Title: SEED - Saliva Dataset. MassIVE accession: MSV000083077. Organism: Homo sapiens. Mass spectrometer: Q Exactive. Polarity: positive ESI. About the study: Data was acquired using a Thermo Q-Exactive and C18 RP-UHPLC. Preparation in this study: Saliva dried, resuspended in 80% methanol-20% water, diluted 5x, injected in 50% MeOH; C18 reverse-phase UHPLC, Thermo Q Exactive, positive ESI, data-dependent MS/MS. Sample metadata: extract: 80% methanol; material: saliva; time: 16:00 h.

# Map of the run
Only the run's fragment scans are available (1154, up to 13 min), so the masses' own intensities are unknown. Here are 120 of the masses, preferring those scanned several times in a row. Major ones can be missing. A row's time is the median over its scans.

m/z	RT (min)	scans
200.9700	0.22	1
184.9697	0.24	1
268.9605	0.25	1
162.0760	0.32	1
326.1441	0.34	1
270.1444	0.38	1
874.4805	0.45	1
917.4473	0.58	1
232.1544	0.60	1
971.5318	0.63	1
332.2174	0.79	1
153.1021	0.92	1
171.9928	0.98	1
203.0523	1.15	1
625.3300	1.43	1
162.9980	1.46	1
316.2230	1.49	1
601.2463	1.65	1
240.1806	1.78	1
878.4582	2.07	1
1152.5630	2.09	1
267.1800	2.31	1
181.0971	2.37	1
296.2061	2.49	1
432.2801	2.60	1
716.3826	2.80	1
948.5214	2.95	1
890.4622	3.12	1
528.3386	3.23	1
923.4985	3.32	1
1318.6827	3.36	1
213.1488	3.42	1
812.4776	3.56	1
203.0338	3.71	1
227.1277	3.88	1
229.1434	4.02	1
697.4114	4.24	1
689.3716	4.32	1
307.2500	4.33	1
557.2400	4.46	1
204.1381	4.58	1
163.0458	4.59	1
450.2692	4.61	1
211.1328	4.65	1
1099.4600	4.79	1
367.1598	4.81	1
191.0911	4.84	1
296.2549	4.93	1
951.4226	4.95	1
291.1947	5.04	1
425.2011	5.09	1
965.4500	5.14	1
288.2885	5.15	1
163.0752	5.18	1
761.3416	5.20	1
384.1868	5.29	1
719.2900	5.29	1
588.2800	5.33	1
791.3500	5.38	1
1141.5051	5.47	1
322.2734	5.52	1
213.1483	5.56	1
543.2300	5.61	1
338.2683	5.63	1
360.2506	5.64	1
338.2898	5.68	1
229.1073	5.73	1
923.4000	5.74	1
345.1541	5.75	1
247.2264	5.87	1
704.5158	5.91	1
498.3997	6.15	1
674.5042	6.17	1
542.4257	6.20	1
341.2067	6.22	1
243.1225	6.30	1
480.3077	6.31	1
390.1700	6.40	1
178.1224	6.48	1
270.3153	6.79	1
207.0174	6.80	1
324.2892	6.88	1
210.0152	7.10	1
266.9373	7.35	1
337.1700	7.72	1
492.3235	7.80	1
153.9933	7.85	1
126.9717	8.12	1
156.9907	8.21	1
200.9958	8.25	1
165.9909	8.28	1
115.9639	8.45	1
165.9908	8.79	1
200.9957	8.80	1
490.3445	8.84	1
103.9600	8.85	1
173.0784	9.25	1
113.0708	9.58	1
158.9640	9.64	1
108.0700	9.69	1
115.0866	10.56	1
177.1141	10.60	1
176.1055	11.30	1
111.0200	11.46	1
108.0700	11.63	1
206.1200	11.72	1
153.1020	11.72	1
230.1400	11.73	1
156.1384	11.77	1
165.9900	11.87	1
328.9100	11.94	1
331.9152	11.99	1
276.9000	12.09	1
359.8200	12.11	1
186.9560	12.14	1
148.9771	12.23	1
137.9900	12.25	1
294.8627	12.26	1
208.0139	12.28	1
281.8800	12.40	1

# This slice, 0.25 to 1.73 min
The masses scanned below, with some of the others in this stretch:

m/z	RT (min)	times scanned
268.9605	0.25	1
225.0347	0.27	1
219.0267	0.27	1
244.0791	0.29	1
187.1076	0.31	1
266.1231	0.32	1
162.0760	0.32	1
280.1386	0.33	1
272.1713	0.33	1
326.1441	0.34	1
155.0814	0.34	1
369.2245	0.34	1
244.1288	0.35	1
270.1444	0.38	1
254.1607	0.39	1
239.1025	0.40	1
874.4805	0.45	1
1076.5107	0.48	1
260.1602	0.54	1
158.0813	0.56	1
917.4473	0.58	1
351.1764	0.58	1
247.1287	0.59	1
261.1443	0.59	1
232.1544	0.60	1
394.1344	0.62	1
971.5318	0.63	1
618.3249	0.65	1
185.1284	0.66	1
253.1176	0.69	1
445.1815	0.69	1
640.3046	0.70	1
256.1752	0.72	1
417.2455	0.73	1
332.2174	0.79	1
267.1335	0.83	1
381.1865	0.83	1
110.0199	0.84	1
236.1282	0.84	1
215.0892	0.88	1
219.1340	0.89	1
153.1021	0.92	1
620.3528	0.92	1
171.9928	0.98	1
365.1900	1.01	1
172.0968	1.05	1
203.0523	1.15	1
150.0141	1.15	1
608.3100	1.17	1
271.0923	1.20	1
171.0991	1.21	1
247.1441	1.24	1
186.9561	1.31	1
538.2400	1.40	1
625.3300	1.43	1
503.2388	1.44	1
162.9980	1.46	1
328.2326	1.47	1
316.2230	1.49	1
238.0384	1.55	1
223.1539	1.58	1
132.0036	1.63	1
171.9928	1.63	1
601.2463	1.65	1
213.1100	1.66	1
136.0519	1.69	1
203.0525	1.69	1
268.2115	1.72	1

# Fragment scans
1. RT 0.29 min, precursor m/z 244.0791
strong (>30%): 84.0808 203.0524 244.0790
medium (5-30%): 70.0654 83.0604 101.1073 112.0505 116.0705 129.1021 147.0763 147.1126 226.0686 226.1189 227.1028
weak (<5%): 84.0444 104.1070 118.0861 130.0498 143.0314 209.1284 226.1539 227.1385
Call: C8H15NNaO6+; most likely C8H15NO6 as [M+Na]+. No structure assigned. Class: Organooxygen compounds.
Candidates for C8H15NO6 [M+Na]+, with the chance of each:
- 0.15 N-Acetyl-D-Mannosamine, CC(=O)NC(C=O)C(O)C(O)C(O)CO
- 0.06 N-acetylglucosamine, CC(=O)NC1C(O)OC(CO)C(O)C1O
- 0.79 something else
Peak assignments:
- 70.0654 C4H8N+
- 84.0444 C4H6NO+
- 84.0808 C5H10N+
- 104.1070 C5H14NO+
- 116.0705 C5H10NO2+
- 118.0861 C5H12NO2+
- 130.0498 C5H8NO3+
- 143.0314 C4H8NaO4+
- 203.0524 C6H12NaO6+
- 226.0686 C8H13NNaO5+
- 244.0790 precursor

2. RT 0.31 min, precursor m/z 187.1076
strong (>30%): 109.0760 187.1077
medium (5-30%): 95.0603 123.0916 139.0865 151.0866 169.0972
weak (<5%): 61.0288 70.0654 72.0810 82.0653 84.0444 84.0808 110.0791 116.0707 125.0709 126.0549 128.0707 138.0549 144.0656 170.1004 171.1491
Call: C8H15N2O3+; most likely C8H14N2O3 as [M+H]+. No structure assigned. Class: Azoles.
Peak assignments:
- 61.0288 C2H5O2+
- 70.0654 C4H8N+
- 84.0444 C4H6NO+
- 95.0603 C5H7N2+
- 109.0760 C6H9N2+
- 123.0916 C7H11N2+
- 125.0709 C6H9N2O+
- 138.0549 C7H8NO2+
- 139.0865 C7H11N2O+
- 151.0866 C8H11N2O+
- 169.0972 C8H13N2O2+
- 187.1077 precursor

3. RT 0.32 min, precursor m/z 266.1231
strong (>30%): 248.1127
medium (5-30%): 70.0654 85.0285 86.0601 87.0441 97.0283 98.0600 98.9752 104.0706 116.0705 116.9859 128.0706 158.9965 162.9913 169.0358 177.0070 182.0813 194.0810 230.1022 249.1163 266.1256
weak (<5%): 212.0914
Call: C10H20NO7+; most likely C10H19NO7 as [M+H]+. No structure assigned. Class: Carboxylic acids and derivatives.
Candidates for C10H19NO7 [M+H]+, with the chance of each:
- 0.30 1-[(3-carboxypropyl)amino]-1-deoxy-fructofuranose, O=C(O)CCCNCC1(O)OC(CO)C(O)C1O
- 0.09 O=C(O)CCCNCC1(O)OCC(O)C(O)C1O
- 0.06 O=C(O)CCCNC1C(O)OC(CO)C(O)C1O
- 0.04 O=C(O)CCCNCC(=O)C(O)C(O)C(O)CO
- 0.03 O=C(O)CCCNCC1OC(O)(CO)C(O)C1O
- 0.48 something else
Peak assignments:
- 70.0654 C4H8N+
- 85.0285 C4H5O2+
- 86.0601 C4H8NO+
- 87.0441 C4H7O2+
- 97.0283 C5H5O2+
- 98.0600 C5H8NO+
- 104.0706 C4H10NO2+
- 116.0705 C5H10NO2+
- 128.0706 C6H10NO2+
- 182.0813 C9H12NO3+
- 194.0810 C10H12NO3+
- 212.0914 C10H14NO4+
- 230.1022 C10H16NO5+
- 248.1127 C10H18NO6+
- 266.1256 precursor

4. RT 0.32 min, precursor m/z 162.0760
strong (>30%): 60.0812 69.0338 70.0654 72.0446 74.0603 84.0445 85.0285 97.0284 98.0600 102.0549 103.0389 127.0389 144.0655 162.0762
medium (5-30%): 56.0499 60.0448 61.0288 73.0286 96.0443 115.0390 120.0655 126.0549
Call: Ion formula C6H12NO4+; adduct and structure open.
Peak assignments:
- 56.0499 C3H6N+
- 60.0448 C2H6NO+
- 60.0812 C3H10N+
- 61.0288 C2H5O2+
- 69.0338 C4H5O+
- 70.0654 C4H8N+
- 72.0446 C3H6NO+
- 73.0286 C3H5O2+
- 74.0603 C3H8NO+
- 84.0445 C4H6NO+
- 85.0285 C4H5O2+
- 96.0443 C5H6NO+
- 97.0284 C5H5O2+
- 98.0600 C5H8NO+
- 102.0549 C4H8NO2+
- 103.0389 C4H7O3+
- 115.0390 C5H7O3+
- 120.0655 C4H10NO3+
- 126.0549 C6H8NO2+
- 127.0389 C6H7O3+
- 144.0655 C6H10NO3+
- 162.0762 precursor

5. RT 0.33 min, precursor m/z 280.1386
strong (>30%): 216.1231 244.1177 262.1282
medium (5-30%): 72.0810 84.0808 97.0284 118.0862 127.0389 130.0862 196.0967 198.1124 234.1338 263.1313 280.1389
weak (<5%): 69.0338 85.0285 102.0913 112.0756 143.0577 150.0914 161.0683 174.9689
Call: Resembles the [M+H]+ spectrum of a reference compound (CC(C)CC(NC(C=O)C(O)C(O)C(O)CO)C(=O)O, m/z 294.1547); the precursor differs by -CH2. (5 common, 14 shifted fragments) Ion C11H22NO7+, neutral C11H21NO7. The link is tentative.
Peak assignments:
- 72.0810 C4H10N+
- 85.0285 C4H5O2+
- 97.0284 C5H5O2+
- 118.0862 C5H12NO2+
- 127.0389 C6H7O3+
- 150.0914 C9H12NO+
- 196.0967 C10H14NO3+
- 198.1124 C10H16NO3+
- 216.1231 C10H18NO4+
- 234.1338 C10H20NO5+
- 244.1177 C11H18NO5+
- 262.1282 C11H20NO6+
- 280.1389 precursor

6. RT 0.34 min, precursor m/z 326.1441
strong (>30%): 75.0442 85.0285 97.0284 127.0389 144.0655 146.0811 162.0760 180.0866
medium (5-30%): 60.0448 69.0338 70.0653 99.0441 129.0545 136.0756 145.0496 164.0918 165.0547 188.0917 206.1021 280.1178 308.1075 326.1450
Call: Ion formula C12H24NO9+; adduct and structure open.
Peak assignments:
- 60.0448 C2H6NO+
- 69.0338 C4H5O+
- 70.0653 C4H8N+
- 75.0442 C3H7O2+
- 85.0285 C4H5O2+
- 97.0284 C5H5O2+
- 99.0441 C5H7O2+
- 127.0389 C6H7O3+
- 129.0545 C6H9O3+
- 136.0756 C8H10NO+
- 144.0655 C6H10NO3+
- 145.0496 C6H9O4+
- 146.0811 C6H12NO3+
- 162.0760 C6H12NO4+
- 164.0918 C6H14NO4+
- 165.0547 C9H9O3+
- 180.0866 C6H14NO5+
- 188.0917 C8H14NO4+
- 206.1021 C8H16NO5+
- 326.1450 precursor

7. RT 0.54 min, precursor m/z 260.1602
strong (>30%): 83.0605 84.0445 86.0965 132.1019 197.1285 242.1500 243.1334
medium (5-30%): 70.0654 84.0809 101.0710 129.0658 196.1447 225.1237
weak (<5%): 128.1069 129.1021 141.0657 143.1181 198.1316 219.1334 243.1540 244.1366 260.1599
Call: C11H22N3O4+; most likely C11H21N3O4 as [M+H]+. No structure assigned. Class: Carboxylic acids and derivatives.
Candidates for C11H21N3O4 [M+H]+, with the chance of each:
- 0.10 Gln-Ile, CCC(C)C(NC(=O)C(N)CCC(N)=O)C(=O)O
- 0.06 Gln-Leu, CC(C)CC(NC(=O)C(N)CCC(N)=O)C(=O)O
- 0.84 something else
Peak assignments:
- 70.0654 C4H8N+
- 83.0605 C4H7N2+
- 84.0445 C4H6NO+
- 84.0809 C5H10N+
- 86.0965 C5H12N+
- 101.0710 C4H9N2O+
- 129.0658 C5H9N2O2+
- 132.1019 C6H14NO2+
- 141.0657 C6H9N2O2+
- 196.1447 C10H18N3O+
- 197.1285 C10H17N2O2+
- 225.1237 C11H17N2O3+
- 242.1500 C11H20N3O3+
- 243.1334 C11H19N2O4+
- 260.1599 precursor

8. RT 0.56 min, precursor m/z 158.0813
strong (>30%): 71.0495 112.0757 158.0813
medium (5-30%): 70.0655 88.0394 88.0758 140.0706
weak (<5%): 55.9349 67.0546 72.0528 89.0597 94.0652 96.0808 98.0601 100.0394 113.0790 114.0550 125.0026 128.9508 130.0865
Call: C7H12NO3+; most likely C7H11NO3 as [M+H]+. No structure assigned.
Peak assignments:
- 70.0655 C4H8N+
- 71.0495 C4H7O+
- 88.0394 C3H6NO2+
- 88.0758 C4H10NO+
- 112.0757 C6H10NO+
- 140.0706 C7H10NO2+
- 158.0813 precursor

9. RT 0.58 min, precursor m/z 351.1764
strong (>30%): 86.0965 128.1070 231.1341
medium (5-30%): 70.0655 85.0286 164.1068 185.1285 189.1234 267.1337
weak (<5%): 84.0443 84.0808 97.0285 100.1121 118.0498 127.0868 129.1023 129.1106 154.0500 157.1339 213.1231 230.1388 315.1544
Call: C14H27N2O8+; most likely C14H26N2O8 as [M+H]+. No structure assigned. Class: Carboxylic acids and derivatives.
Peak assignments:
- 70.0655 C4H8N+
- 85.0286 C4H5O2+
- 86.0965 C5H12N+
- 100.1121 C6H14N+
- 127.0868 C6H11N2O+
- 128.1070 C7H14NO+
- 164.1068 C10H14NO+
- 185.1285 C9H17N2O2+
- 189.1234 C8H17N2O3+
- 230.1388 C11H20NO4+
- 231.1341 C10H19N2O4+
- 267.1337 C13H19N2O4+

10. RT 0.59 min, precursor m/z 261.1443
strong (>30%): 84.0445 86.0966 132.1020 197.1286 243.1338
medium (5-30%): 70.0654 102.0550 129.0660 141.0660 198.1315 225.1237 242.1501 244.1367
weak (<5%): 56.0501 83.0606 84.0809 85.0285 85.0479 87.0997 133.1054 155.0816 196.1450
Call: C11H21N2O5+; most likely C11H20N2O5 as [M+H]+. No structure assigned. Class: Carboxylic acids and derivatives.
Candidates for C11H20N2O5 [M+H]+, with the chance of each:
- 0.43 glutamylisoleucine, CCC(C)C(NC(=O)C(N)CCC(=O)O)C(=O)O
- 0.03 Glu-Leu, CC(C)CC(NC(=O)C(N)CCC(=O)O)C(=O)O
- 0.03 gamma-Glu-Ile, CCC(C)C(NC(=O)CCC(N)C(=O)O)C(=O)O
- 0.51 something else
Peak assignments:
- 70.0654 C4H8N+
- 83.0606 C4H7N2+
- 84.0445 C4H6NO+
- 86.0966 C5H12N+
- 102.0550 C4H8NO2+
- 129.0660 C5H9N2O2+
- 132.1020 C6H14NO2+
- 141.0660 C6H9N2O2+
- 197.1286 C10H17N2O2+
- 225.1237 C11H17N2O3+
- 243.1338 C11H19N2O4+

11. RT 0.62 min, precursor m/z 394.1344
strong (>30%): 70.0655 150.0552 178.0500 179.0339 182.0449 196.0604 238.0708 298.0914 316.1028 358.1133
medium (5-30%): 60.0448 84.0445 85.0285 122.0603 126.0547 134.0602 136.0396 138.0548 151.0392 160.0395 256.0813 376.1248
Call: Ion formula C15H24NO11+; adduct and structure open.
Peak assignments:
- 60.0448 C2H6NO+
- 70.0655 C4H8N+
- 84.0445 C4H6NO+
- 85.0285 C4H5O2+
- 122.0603 C7H8NO+
- 126.0547 C6H8NO2+
- 134.0602 C8H8NO+
- 136.0396 C7H6NO2+
- 138.0548 C7H8NO2+
- 150.0552 C8H8NO2+
- 151.0392 C8H7O3+
- 160.0395 C9H6NO2+
- 178.0500 C9H8NO3+
- 179.0339 C9H7O4+
- 182.0449 C8H8NO4+
- 196.0604 C9H10NO4+
- 256.0813 C11H14NO6+
- 298.0914 C13H16NO7+
- 316.1028 C13H18NO8+
- 358.1133 C15H20NO9+
- 376.1248 C15H22NO10+

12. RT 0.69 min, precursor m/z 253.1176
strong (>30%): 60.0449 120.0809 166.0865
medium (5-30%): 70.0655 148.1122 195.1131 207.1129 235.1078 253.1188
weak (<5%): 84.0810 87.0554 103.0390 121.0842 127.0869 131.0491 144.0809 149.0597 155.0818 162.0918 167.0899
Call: Tentative: Ser-phe (C12H16N2O4, [M+H]+), NC(CO)C(=O)NC(Cc1ccccc1)C(=O)O, or a close isomer.
Peak assignments:
- 60.0449 C2H6NO+
- 70.0655 C4H8N+
- 84.0810 C5H10N+
- 87.0554 C3H7N2O+
- 120.0809 C8H10N+
- 131.0491 C9H7O+
- 144.0809 C10H10N+
- 149.0597 C9H9O2+
- 162.0918 C10H12NO+
- 166.0865 C9H12NO2+
- 195.1131 C10H15N2O2+
- 207.1129 C11H15N2O2+
- 235.1078 C12H15N2O3+
- 253.1188 precursor

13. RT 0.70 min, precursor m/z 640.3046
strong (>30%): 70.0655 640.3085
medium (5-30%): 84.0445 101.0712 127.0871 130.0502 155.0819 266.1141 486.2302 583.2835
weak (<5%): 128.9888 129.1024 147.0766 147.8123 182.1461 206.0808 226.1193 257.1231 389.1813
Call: C29H43N7NaO8+; most likely C29H43N7O8 as [M+Na]+. No structure assigned. Class: Polypeptides. This ion alone may not settle the call.
Peak assignments:
- 70.0655 C4H8N+
- 84.0445 C4H6NO+
- 101.0712 C4H9N2O+
- 127.0871 C6H11N2O+
- 129.1024 C6H13N2O+
- 130.0502 C5H8NO3+
- 147.0766 C5H11N2O3+
- 155.0819 C7H11N2O2+
- 206.0808 C11H12NO3+
- 583.2835 C27H40N6NaO7+
- 640.3085 precursor

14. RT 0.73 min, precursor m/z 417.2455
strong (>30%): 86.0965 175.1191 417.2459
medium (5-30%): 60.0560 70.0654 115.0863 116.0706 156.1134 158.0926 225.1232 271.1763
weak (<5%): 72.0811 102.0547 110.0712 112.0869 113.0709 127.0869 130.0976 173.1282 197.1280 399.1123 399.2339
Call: C17H33N6O6+; most likely C17H32N6O6 as [M+H]+. No structure assigned. Class: Polypeptides.
Peak assignments:
- 70.0654 C4H8N+
- 86.0965 C5H12N+
- 112.0869 C5H10N3+
- 115.0863 C5H11N2O+
- 116.0706 C5H10NO2+
- 156.1134 C7H14N3O+
- 158.0926 C6H12N3O2+
- 175.1191 C6H15N4O2+
- 225.1232 C11H17N2O3+
- 271.1763 C12H23N4O3+
- 417.2459 precursor

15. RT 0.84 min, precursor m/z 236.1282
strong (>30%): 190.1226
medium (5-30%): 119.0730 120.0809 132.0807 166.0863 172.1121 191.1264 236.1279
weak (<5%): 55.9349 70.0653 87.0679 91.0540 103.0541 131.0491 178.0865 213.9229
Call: C13H18NO3+; most likely C13H17NO3 as [M+H]+. No structure assigned.
Candidates for C13H17NO3 [M+H]+, with the chance of each:
- 0.19 CC(=O)C(C)NC(Cc1ccccc1)C(=O)O (in silico)
- 0.81 something else
Peak assignments:
- 119.0730 C8H9N+•
- 120.0809 C8H10N+
- 132.0807 C9H10N+
- 166.0863 C9H12NO2+
- 172.1121 C12H14N+
- 190.1226 C12H16NO+
- 236.1279 precursor

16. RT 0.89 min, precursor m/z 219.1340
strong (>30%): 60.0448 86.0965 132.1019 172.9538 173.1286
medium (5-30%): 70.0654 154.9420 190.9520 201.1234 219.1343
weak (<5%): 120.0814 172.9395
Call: [M+H]+ of Serylleucine (C9H18N2O4); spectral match. CC(C)CC(NC(=O)C(N)CO)C(=O)O Stereochemistry is not determined.
Peak assignments:
- 60.0448 C2H6NO+
- 70.0654 C4H8N+
- 86.0965 C5H12N+
- 132.1019 C6H14NO2+
- 173.1286 C8H17N2O2+
- 201.1234 C9H17N2O3+
- 219.1343 precursor

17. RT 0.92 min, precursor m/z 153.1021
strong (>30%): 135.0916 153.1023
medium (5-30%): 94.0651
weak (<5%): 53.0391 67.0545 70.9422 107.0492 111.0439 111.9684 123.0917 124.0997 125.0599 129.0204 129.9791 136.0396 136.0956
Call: C8H13N2O+; most likely C8H12N2O as [M+H]+. No structure assigned.
Candidates for C8H12N2O [M+H]+, with the chance of each:
- 0.41 (3,5,6-trimethylpyrazin-2-yl)methanol, Cc1nc(C)c(CO)nc1C
- 0.09 (2,4,6-trimethylpyrimidin-5-yl)methanol, Cc1nc(C)c(CO)c(C)n1
- 0.50 something else
Peak assignments:
- 53.0391 C4H5+
- 94.0651 C6H8N+
- 135.0916 C8H11N2+
- 153.1023 precursor

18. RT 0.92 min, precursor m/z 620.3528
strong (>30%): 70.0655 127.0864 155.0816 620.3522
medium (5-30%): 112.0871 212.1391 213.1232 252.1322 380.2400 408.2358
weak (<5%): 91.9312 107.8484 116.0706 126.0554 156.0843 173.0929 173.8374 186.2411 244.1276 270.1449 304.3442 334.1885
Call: C28H46N9O7+; most likely C28H45N9O7 as [M+H]+. No structure assigned. Class: Polypeptides.
Candidates for C28H45N9O7 [M+H]+, with the chance of each:
- 0.36 NCC(=O)N1CCCC1C(=O)NC(CCCN=C(N)N)C(=O)N1CCCC1C(=O)N1CCCC1C(=O)N1CCCC1C(=O)O
- 0.64 something else
Peak assignments:
- 70.0655 C4H8N+
- 112.0871 C5H10N3+
- 116.0706 C5H10NO2+
- 126.0554 C6H8NO2+
- 127.0864 C6H11N2O+
- 155.0816 C7H11N2O2+
- 212.1391 C10H18N3O2+
- 213.1232 C10H17N2O3+
- 408.2358 C18H30N7O4+
- 620.3522 precursor

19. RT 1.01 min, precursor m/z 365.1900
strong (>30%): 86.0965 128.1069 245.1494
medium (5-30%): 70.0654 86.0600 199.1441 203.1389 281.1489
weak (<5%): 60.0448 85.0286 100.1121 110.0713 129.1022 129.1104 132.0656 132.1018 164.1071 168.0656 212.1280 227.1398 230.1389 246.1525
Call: C15H29N2O8+; most likely C15H28N2O8 as [M+H]+. No structure assigned.
Peak assignments:
- 70.0654 C4H8N+
- 86.0600 C4H8NO+
- 86.0965 C5H12N+
- 100.1121 C6H14N+
- 128.1069 C7H14NO+
- 132.0656 C5H10NO3+
- 132.1018 C6H14NO2+
- 164.1071 C10H14NO+
- 199.1441 C10H19N2O2+
- 203.1389 C9H19N2O3+
- 230.1389 C11H20NO4+
- 245.1494 C11H21N2O4+
- 281.1489 C14H21N2O4+

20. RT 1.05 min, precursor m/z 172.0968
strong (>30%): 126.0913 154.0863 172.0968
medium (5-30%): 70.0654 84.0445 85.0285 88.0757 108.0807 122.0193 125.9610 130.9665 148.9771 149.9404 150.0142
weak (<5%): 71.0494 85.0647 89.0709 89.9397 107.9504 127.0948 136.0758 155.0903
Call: C8H14NO3+; most likely C8H13NO3 as [M+H]+. No structure assigned.
Peak assignments:
- 70.0654 C4H8N+
- 84.0445 C4H6NO+
- 85.0285 C4H5O2+
- 88.0757 C4H10NO+
- 108.0807 C7H10N+
- 126.0913 C7H12NO+
- 154.0863 C8H12NO2+
- 172.0968 precursor

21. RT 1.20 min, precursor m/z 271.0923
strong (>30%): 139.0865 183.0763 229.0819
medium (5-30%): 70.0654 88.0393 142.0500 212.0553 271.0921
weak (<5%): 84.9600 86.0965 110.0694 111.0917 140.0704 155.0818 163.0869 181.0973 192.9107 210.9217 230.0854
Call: C11H15N2O6+; most likely C11H14N2O6 as [M+H]+. No structure assigned. Class: Carboxylic acids and derivatives.
Peak assignments:
- 70.0654 C4H8N+
- 88.0393 C3H6NO2+
- 139.0865 C7H11N2O+
- 142.0500 C6H8NO3+
- 183.0763 C8H11N2O3+
- 212.0553 C9H10NO5+
- 229.0819 C9H13N2O5+
- 271.0921 precursor

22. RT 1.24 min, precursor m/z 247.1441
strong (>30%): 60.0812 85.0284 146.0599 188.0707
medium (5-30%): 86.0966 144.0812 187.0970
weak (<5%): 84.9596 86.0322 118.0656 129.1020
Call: Ion formula C14H19N2O2+; adduct and structure open. Class: Carboxylic acids and derivatives.
Peak assignments:
- 60.0812 C3H10N+
- 85.0284 C4H5O2+
- 86.0966 C5H12N+
- 118.0656 C8H8N+
- 129.1020 C6H13N2O+
- 144.0812 C10H10N+
- 146.0599 C9H8NO+
- 188.0707 C11H10NO2+

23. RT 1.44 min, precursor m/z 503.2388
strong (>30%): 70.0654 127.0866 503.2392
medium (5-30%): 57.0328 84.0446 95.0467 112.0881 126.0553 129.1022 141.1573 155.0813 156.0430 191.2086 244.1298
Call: Fragments with one fitting formula: 129.1022 C6H13N2O+, 127.0866 C6H11N2O+, 126.0553 C6H8NO2+, 84.0446 C4H6NO+, 70.0654 C4H8N+, 57.0328 C3H5O+. Often a marker: 70.0654 (proline immonium); isomers are possible. No confident formula. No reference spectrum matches.

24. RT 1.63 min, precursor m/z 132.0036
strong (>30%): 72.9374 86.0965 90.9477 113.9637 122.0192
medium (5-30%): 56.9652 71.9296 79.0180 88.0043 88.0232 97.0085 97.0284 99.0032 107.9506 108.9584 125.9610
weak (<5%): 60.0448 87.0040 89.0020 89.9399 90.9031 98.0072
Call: No confident formula. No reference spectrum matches.

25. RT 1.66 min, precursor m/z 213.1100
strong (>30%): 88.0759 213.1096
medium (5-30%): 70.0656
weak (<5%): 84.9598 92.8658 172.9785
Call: Fragments with one fitting formula: 88.0759 C4H10NO+, 70.0656 C4H8N+. Often a marker: 70.0656 (proline immonium); isomers are possible. No confident formula. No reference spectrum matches.

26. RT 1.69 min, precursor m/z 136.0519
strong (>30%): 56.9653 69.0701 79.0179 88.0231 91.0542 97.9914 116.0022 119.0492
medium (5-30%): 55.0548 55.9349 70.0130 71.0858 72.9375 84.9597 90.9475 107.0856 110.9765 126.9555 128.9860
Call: Fragments with one fitting formula: 91.0542 C7H7+, 79.0179 C5H3O+, 71.0858 C5H11+, 69.0701 C5H9+, 55.0548 C4H7+. Often a marker: 91.0542 (benzyl or tropylium); isomers are possible. No confident formula. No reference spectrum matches.

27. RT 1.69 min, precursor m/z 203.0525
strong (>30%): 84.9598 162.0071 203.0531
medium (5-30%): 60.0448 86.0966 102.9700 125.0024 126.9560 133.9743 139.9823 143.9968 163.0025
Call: Fragments with one fitting formula: 60.0448 C2H6NO+. No confident formula. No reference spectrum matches.

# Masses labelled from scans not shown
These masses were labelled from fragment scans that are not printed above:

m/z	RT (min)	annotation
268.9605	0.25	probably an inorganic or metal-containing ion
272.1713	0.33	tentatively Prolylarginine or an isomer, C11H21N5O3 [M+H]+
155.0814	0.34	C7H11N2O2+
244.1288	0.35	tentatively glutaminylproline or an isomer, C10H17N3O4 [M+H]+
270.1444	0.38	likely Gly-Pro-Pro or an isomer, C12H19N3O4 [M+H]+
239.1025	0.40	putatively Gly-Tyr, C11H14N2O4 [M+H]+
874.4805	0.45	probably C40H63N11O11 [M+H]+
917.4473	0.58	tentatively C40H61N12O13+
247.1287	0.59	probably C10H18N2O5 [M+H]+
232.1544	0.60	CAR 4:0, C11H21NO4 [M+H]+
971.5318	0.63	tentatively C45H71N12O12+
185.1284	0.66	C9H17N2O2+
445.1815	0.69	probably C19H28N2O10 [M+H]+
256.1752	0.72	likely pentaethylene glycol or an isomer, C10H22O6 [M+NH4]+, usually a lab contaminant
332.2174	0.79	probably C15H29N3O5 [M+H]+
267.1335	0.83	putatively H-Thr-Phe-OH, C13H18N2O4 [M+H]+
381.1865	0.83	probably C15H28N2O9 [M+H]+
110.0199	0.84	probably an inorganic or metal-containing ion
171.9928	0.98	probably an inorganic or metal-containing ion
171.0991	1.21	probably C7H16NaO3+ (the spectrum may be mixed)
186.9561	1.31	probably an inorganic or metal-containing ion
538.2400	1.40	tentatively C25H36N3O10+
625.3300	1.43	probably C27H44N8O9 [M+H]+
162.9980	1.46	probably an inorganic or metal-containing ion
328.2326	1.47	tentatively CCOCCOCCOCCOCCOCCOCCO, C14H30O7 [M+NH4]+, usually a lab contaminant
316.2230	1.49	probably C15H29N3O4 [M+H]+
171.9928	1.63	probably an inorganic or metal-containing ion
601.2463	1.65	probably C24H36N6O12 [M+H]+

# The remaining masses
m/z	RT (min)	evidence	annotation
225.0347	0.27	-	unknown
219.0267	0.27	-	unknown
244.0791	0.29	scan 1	probably C8H15NO6 [M+Na]+
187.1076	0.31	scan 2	probably C8H14N2O3 [M+H]+
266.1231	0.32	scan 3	probably C10H19NO7 [M+H]+
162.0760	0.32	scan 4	C6H12NO4+
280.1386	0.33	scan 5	probably C11H21NO7 [M+H]+
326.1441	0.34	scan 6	C12H24NO9+
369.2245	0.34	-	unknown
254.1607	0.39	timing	probably [M+H-H2O]+ of the molecule that gives 272.1713 (tentatively Prolylarginine or an isomer)
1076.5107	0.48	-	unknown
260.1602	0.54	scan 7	probably C11H21N3O4 [M+H]+
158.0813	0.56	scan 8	probably C7H11NO3 [M+H]+
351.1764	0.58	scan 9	probably C14H26N2O8 [M+H]+
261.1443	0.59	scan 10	probably C11H20N2O5 [M+H]+
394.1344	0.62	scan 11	C15H24NO11+
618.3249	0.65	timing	probably [M+H]+ of the molecule that gives 640.3046 (C29H43N7O8)
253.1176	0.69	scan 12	tentatively Ser-phe or an isomer, C12H16N2O4 [M+H]+
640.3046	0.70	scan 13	probably C29H43N7O8 [M+Na]+
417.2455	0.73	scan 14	probably C17H32N6O6 [M+H]+
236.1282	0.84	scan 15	probably C13H17NO3 [M+H]+
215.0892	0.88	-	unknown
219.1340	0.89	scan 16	putatively Serylleucine or an isomer, C9H18N2O4 [M+H]+
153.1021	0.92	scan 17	probably C8H12N2O [M+H]+
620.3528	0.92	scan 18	probably C28H45N9O7 [M+H]+
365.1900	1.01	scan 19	probably C15H28N2O8 [M+H]+
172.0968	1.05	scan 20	probably C8H13NO3 [M+H]+
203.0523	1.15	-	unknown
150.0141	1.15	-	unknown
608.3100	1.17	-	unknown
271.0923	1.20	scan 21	probably C11H14N2O6 [M+H]+
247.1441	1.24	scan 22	C14H19N2O2+
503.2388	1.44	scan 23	unknown
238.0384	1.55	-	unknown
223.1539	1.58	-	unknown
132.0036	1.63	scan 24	unknown
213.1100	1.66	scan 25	unknown
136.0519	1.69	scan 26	unknown
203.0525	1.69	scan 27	unknown
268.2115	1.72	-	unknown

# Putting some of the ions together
- At 0.33 min, 2 masses probably come from one molecule, tentatively Prolylarginine or an isomer (C11H21N5O3): 272.1713 [M+H]+ and 254.1607 [M+H-H2O]+.
- At 0.70 min, 2 masses probably come from one molecule, C29H43N7O8: 640.3046 [M+Na]+ and 618.3249 [M+H]+.